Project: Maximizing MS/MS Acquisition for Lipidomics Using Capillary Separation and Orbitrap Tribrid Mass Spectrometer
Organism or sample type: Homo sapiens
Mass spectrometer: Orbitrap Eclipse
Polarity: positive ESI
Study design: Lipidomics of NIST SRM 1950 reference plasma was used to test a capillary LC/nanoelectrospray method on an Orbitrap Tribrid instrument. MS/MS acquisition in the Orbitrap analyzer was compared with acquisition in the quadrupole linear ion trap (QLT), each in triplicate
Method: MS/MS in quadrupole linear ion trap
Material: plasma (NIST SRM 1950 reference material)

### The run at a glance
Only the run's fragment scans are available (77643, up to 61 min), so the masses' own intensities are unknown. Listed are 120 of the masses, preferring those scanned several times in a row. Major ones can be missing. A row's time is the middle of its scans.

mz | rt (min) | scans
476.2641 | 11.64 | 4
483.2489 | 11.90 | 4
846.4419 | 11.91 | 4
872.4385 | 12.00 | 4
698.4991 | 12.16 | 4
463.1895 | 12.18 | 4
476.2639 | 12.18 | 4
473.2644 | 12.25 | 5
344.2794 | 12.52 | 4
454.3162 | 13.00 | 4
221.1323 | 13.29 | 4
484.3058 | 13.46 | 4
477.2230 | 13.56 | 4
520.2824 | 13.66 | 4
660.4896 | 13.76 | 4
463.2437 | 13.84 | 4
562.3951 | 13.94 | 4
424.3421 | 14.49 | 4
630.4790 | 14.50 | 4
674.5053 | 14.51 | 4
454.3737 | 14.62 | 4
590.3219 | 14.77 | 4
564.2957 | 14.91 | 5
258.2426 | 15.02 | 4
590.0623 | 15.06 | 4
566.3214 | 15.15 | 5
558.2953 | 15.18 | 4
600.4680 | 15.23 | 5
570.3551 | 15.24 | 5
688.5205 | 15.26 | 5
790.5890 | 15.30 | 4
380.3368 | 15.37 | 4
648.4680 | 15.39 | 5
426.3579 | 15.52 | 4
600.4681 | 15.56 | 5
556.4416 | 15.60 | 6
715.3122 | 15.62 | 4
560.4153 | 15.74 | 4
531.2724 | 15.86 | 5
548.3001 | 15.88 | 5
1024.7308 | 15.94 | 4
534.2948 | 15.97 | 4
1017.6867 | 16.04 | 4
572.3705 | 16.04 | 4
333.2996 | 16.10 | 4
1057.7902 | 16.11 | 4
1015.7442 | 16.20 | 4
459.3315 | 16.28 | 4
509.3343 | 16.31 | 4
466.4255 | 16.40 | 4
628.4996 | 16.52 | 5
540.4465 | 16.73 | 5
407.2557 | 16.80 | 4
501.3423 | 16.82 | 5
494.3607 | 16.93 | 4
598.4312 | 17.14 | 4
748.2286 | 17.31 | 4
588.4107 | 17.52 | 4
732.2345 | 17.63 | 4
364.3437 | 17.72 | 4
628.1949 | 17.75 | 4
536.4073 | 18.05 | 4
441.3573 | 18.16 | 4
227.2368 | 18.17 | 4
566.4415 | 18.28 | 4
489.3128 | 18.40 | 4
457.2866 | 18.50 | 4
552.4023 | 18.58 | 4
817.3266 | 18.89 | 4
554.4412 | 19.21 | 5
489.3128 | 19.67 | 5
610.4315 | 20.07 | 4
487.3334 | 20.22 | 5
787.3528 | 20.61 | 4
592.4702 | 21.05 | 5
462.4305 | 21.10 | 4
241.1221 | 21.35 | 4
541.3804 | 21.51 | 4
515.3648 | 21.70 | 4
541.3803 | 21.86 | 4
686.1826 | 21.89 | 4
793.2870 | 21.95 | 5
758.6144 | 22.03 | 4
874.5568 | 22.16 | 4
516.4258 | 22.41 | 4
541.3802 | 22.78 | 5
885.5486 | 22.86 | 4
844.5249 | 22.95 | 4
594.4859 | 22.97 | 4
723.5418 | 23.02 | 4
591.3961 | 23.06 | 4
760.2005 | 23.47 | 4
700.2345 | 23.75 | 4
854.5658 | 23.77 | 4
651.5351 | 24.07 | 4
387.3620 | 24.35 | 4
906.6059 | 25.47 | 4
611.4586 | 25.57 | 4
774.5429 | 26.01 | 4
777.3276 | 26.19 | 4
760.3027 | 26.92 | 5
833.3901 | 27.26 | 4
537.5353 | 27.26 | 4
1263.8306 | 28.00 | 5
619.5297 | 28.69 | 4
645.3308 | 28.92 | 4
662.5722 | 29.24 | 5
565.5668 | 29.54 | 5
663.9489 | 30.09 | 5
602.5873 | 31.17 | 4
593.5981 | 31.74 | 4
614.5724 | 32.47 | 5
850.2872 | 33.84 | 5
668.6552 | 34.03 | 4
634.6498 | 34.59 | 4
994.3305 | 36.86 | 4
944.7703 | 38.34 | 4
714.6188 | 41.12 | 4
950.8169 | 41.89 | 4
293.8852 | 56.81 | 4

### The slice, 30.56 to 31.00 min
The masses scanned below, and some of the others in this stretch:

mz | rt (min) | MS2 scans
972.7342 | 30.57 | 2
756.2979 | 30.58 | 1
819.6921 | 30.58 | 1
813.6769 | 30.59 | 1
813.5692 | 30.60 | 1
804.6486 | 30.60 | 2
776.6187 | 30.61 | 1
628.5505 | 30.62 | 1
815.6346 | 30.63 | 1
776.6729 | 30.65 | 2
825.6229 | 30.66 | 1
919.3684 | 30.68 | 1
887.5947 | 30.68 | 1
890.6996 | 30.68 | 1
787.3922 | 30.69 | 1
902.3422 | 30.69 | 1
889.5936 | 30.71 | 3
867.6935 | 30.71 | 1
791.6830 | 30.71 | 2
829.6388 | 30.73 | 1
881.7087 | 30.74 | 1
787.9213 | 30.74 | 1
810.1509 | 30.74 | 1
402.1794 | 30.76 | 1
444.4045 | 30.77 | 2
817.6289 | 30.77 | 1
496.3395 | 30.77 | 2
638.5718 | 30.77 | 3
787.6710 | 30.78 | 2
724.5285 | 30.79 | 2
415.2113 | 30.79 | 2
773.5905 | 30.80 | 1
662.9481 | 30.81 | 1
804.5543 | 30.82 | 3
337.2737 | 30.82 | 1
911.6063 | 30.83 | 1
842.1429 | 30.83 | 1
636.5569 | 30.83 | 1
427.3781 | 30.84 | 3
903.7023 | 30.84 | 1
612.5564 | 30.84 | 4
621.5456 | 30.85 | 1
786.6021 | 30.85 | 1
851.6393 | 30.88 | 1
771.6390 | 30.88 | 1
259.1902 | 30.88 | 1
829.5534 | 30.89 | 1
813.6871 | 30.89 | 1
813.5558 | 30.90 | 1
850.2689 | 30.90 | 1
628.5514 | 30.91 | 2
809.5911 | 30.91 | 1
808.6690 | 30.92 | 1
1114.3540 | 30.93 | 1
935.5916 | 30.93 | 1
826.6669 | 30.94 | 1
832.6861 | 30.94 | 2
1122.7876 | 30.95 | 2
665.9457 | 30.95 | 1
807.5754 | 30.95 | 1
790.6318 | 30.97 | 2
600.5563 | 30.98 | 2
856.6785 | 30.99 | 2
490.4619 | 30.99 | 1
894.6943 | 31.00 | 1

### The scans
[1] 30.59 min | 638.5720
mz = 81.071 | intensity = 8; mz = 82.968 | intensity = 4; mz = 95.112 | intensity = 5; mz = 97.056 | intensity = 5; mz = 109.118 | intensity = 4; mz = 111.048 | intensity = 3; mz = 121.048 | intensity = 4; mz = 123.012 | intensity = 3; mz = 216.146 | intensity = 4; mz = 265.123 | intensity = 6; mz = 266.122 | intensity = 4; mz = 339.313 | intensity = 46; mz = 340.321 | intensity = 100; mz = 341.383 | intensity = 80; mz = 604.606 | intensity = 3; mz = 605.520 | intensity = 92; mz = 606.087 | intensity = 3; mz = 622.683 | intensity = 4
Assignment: Ion formula probably C39H76NO5+. Much of the strong signal is not assigned to this ion.

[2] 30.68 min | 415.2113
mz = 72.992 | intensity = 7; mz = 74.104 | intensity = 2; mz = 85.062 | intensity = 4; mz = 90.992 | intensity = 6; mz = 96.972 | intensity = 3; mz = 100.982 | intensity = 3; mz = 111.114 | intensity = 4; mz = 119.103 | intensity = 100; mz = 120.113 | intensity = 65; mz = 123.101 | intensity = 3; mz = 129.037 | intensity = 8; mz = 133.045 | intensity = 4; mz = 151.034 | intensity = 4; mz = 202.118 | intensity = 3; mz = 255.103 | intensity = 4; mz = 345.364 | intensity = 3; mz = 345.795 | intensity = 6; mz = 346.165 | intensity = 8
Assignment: Formula: undetermined. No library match.

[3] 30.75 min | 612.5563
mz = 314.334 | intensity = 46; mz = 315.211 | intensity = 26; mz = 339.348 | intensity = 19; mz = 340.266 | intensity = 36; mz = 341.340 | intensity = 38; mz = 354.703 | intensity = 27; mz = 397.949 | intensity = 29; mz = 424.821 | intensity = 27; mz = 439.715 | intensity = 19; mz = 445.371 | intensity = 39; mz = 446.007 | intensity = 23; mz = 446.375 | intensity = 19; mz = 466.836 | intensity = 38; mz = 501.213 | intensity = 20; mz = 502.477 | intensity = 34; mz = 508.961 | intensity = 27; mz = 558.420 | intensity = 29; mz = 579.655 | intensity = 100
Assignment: Ion formula probably C37H74NO5+. Much of the strong signal is not assigned to this ion.

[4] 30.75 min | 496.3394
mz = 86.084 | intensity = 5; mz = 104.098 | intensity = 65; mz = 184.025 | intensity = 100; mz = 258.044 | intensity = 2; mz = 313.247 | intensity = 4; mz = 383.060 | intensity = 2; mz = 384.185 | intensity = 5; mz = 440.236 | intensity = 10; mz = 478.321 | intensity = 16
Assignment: The ion is C24H51NO7P+. A better scan would help confirm this.

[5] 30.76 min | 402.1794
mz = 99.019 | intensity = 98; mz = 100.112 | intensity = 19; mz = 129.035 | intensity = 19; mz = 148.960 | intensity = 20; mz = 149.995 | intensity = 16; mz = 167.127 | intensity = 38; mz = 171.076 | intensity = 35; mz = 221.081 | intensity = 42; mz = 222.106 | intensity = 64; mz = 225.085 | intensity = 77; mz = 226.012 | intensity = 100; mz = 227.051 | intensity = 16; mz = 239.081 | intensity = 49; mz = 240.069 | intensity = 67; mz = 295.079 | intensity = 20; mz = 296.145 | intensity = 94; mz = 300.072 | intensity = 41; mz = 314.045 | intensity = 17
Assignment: Formula: undetermined. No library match.

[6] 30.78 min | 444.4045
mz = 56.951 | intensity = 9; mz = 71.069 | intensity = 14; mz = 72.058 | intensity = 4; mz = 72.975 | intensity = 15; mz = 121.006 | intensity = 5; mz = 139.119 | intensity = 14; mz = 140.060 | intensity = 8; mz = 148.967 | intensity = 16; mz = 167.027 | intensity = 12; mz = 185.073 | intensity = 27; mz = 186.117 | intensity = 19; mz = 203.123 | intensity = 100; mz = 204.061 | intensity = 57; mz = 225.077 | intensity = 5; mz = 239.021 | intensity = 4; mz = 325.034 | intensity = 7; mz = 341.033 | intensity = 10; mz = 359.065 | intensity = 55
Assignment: Ion formula probably C26H54NO4+. Much of the strong signal is not assigned to this ion.

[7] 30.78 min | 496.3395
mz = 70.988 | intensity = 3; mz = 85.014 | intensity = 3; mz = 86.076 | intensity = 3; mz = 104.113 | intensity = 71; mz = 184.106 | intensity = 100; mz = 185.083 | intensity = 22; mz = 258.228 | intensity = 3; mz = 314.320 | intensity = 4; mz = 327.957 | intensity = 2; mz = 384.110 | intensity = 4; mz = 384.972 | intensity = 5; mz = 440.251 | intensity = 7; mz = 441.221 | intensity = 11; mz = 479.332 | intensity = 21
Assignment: The ion is C24H51NO7P+. A better scan would help confirm this. Much of the strong signal is not assigned to this ion.

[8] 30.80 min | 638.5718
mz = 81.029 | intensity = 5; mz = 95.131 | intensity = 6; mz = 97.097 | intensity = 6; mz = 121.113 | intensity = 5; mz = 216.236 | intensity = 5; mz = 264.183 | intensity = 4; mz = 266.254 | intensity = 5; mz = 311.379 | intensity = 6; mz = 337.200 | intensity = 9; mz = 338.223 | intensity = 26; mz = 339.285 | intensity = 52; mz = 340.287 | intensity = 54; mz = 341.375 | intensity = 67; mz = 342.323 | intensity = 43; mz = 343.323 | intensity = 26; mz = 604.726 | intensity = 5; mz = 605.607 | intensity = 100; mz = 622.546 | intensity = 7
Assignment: Ion formula probably C39H76NO5+. Much of the strong signal is not assigned to this ion.

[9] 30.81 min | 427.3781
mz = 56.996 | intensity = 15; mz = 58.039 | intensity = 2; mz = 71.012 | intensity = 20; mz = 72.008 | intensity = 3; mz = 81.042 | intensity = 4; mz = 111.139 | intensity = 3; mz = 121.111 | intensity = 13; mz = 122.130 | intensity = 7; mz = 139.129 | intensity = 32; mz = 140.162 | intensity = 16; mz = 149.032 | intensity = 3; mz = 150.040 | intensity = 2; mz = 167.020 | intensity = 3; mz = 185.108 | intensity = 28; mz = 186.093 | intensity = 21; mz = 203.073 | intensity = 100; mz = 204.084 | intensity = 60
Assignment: The ion is C26H51O4+. A better scan would help confirm this. Much of the strong signal is not assigned to this ion.

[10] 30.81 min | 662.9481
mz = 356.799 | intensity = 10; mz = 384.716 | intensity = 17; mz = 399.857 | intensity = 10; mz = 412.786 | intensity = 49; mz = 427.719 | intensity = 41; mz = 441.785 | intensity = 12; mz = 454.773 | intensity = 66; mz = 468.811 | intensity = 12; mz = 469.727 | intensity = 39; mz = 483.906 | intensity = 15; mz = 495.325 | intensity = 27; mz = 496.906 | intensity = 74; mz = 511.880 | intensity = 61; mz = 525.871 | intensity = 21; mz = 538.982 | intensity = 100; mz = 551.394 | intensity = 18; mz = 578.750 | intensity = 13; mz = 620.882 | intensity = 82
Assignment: Reads as inorganic or metal-containing ion.

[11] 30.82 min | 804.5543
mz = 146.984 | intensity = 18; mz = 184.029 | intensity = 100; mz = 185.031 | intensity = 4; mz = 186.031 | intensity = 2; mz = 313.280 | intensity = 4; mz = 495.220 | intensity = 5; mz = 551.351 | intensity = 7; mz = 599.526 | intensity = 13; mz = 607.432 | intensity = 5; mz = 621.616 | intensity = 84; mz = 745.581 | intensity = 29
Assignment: Ion formula probably C46H79NO8P+. A better scan would help confirm this.

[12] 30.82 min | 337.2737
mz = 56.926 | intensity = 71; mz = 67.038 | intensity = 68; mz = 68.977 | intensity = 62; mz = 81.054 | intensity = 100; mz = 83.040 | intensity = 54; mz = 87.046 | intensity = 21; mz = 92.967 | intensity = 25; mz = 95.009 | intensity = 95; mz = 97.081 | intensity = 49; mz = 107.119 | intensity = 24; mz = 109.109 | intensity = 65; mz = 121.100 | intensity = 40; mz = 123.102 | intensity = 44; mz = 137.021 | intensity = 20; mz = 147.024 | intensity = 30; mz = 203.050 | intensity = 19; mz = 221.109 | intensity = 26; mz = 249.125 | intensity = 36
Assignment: Ion formula probably C21H37O3+. Much of the strong signal is not assigned to this ion.

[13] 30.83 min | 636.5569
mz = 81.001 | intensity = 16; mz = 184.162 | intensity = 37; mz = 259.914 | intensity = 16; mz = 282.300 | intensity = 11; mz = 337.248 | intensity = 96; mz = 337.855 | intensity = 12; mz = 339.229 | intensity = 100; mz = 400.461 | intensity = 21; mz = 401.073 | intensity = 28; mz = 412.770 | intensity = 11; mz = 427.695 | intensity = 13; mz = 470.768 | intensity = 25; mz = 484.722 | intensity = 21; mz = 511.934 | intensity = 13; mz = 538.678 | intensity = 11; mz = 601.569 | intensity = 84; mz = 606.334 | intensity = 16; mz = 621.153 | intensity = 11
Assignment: Ion formula probably C39H74NO5+. A better scan would help confirm this. Much of the strong signal is not assigned to this ion.

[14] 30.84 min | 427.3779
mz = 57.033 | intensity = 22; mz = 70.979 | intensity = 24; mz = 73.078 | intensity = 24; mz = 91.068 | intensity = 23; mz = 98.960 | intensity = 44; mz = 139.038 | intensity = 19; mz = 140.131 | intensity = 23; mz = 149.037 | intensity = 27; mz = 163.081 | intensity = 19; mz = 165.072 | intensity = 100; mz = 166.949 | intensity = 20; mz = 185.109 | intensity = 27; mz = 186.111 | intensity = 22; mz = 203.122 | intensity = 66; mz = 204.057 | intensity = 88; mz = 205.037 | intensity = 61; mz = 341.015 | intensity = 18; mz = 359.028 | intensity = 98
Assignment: Ion formula probably C26H51O4+. Much of the strong signal is not assigned to this ion.

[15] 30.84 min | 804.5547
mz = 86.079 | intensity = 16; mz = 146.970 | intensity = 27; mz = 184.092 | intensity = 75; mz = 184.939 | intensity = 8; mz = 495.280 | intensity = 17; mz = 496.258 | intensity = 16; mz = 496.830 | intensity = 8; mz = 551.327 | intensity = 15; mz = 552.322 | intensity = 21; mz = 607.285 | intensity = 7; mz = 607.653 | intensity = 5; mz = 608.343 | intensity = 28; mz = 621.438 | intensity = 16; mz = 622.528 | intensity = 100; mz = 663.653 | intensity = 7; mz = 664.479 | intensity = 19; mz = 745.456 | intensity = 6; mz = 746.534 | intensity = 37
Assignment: The ion is C46H79NO8P+. A better scan would help confirm this.

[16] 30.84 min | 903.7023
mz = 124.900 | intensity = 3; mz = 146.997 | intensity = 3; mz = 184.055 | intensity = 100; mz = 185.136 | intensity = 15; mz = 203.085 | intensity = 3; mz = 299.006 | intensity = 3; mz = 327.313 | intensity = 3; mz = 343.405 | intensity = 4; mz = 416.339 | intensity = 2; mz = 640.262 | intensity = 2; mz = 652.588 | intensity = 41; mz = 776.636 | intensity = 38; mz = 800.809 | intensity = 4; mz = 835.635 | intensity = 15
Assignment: Ion formula probably C54H97NO7P+. What was isolated is the M+1 isotope of that ion.

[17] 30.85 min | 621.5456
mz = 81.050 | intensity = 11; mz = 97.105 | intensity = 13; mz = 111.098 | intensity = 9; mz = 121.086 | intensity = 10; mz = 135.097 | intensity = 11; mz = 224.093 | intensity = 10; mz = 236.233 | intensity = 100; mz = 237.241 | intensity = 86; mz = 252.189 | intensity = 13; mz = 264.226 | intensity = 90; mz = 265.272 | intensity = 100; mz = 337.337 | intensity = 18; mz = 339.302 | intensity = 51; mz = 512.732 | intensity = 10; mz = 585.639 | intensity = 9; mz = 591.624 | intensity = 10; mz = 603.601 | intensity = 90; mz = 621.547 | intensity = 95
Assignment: Formula: undetermined. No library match.

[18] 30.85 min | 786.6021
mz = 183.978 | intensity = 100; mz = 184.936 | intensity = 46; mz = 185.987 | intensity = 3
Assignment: Ion formula probably C44H85NO8P+.

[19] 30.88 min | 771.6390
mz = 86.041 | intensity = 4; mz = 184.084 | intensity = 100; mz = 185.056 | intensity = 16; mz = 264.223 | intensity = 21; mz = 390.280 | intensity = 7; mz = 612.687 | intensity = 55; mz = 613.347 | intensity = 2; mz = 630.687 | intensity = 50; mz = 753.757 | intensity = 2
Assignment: Ion formula probably C44H88N2O6P+. A better scan would help confirm this.

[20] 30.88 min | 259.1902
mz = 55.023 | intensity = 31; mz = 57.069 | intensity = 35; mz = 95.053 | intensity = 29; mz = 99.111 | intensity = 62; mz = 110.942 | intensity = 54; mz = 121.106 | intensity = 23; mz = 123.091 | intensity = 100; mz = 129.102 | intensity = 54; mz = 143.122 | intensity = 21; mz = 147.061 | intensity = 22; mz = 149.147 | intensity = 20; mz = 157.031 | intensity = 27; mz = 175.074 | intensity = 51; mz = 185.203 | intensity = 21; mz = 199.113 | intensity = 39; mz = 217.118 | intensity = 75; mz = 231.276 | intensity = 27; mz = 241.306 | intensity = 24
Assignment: Formula: undetermined. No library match.

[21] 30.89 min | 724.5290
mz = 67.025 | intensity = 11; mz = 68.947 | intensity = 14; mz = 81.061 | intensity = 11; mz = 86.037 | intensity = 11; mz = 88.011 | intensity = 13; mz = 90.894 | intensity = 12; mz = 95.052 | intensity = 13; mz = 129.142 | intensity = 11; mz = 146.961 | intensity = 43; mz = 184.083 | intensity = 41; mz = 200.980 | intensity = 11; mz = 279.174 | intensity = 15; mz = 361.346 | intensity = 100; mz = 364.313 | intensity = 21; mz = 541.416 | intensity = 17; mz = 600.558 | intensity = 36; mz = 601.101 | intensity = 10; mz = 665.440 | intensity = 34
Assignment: Ion formula probably C41H75NO7P+. A better scan would help confirm this.

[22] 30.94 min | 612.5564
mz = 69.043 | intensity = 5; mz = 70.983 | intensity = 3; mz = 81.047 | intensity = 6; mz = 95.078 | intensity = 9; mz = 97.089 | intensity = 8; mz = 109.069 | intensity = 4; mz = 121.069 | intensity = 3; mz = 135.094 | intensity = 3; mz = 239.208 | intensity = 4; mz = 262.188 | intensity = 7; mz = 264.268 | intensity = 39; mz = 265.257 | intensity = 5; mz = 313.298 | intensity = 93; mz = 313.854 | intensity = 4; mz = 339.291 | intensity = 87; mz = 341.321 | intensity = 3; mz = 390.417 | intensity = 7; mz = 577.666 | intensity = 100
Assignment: Ion formula probably C37H74NO5+.

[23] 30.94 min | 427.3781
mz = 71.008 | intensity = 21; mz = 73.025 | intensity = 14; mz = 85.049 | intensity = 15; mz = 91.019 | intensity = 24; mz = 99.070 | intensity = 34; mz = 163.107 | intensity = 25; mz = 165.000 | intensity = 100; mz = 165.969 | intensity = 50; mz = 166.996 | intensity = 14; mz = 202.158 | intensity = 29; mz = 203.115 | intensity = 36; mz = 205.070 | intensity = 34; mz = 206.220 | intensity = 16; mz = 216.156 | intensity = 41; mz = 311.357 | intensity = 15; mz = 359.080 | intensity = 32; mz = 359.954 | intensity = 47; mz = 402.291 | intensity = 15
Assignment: The ion is C26H51O4+. A better scan would help confirm this. Much of the strong signal is not assigned to this ion.

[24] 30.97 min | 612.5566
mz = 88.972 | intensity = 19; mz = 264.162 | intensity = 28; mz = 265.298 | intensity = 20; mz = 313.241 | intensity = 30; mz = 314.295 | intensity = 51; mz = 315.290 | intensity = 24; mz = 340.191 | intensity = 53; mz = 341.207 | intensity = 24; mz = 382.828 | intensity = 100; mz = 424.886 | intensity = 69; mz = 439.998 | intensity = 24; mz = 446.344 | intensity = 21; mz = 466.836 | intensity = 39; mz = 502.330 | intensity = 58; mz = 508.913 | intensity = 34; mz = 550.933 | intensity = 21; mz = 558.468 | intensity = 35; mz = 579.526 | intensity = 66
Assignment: Ion formula probably C37H74NO5+. Much of the strong signal is not assigned to this ion.

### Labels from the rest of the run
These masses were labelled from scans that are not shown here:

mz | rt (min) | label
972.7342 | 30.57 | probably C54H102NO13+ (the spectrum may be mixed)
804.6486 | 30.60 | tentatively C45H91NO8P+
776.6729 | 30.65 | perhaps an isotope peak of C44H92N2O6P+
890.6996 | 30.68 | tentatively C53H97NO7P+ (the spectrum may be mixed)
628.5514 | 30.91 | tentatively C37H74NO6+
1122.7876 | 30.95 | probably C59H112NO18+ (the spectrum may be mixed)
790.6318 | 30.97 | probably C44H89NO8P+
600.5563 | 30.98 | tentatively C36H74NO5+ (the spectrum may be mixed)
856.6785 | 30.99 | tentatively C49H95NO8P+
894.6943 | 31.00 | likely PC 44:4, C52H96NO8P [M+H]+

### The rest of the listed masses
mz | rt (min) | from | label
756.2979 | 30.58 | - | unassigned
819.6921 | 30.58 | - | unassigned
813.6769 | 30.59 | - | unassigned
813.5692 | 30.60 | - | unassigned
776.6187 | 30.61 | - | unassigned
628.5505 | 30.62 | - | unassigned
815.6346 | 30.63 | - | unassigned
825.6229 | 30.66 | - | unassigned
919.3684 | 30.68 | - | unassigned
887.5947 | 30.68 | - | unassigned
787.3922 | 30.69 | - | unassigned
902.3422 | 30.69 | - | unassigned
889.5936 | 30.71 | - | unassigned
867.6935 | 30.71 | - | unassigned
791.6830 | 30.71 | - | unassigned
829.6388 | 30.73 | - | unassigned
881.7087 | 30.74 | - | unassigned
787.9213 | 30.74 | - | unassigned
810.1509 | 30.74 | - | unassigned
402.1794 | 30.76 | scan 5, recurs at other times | unassigned (perhaps background, or a peak's tail)
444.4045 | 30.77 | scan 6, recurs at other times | tentatively C26H54NO4+ (the spectrum may be mixed) (perhaps background, or a peak's tail)
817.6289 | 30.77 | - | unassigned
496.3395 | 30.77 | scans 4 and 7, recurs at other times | probably C24H51NO7P+ (perhaps background, or a peak's tail)
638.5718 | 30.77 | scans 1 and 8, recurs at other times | tentatively C39H76NO5+ (the spectrum may be mixed) (perhaps background, or a peak's tail)
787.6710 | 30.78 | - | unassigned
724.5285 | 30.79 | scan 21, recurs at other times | tentatively C41H75NO7P+ (perhaps background, or a peak's tail)
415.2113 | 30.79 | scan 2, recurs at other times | unassigned (perhaps background, or a peak's tail)
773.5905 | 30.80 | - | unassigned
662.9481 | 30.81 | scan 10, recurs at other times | probably an inorganic or metal-containing ion (perhaps background, or a peak's tail)
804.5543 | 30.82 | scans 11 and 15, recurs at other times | tentatively C46H79NO8P+ (perhaps background, or a peak's tail)
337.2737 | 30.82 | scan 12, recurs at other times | tentatively C21H37O3+ (the spectrum may be mixed) (perhaps background, or a peak's tail)
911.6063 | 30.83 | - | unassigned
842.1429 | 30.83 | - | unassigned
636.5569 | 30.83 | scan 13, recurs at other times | tentatively C39H74NO5+ (the spectrum may be mixed) (perhaps background, or a peak's tail)
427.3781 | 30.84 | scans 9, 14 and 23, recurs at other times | probably C26H51O4+ (the spectrum may be mixed) (perhaps background, or a peak's tail)
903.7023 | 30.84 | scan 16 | perhaps an isotope peak of C54H97NO7P+
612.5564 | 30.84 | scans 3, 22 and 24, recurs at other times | tentatively C37H74NO5+ (the spectrum may be mixed) (perhaps background, or a peak's tail)
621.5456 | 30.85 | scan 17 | unassigned
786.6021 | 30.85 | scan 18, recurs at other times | tentatively C44H85NO8P+ (perhaps background, or a peak's tail)
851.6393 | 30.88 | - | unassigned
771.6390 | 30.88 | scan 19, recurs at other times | tentatively C44H88N2O6P+ (perhaps background, or a peak's tail)
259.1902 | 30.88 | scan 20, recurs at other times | unassigned (perhaps background, or a peak's tail)
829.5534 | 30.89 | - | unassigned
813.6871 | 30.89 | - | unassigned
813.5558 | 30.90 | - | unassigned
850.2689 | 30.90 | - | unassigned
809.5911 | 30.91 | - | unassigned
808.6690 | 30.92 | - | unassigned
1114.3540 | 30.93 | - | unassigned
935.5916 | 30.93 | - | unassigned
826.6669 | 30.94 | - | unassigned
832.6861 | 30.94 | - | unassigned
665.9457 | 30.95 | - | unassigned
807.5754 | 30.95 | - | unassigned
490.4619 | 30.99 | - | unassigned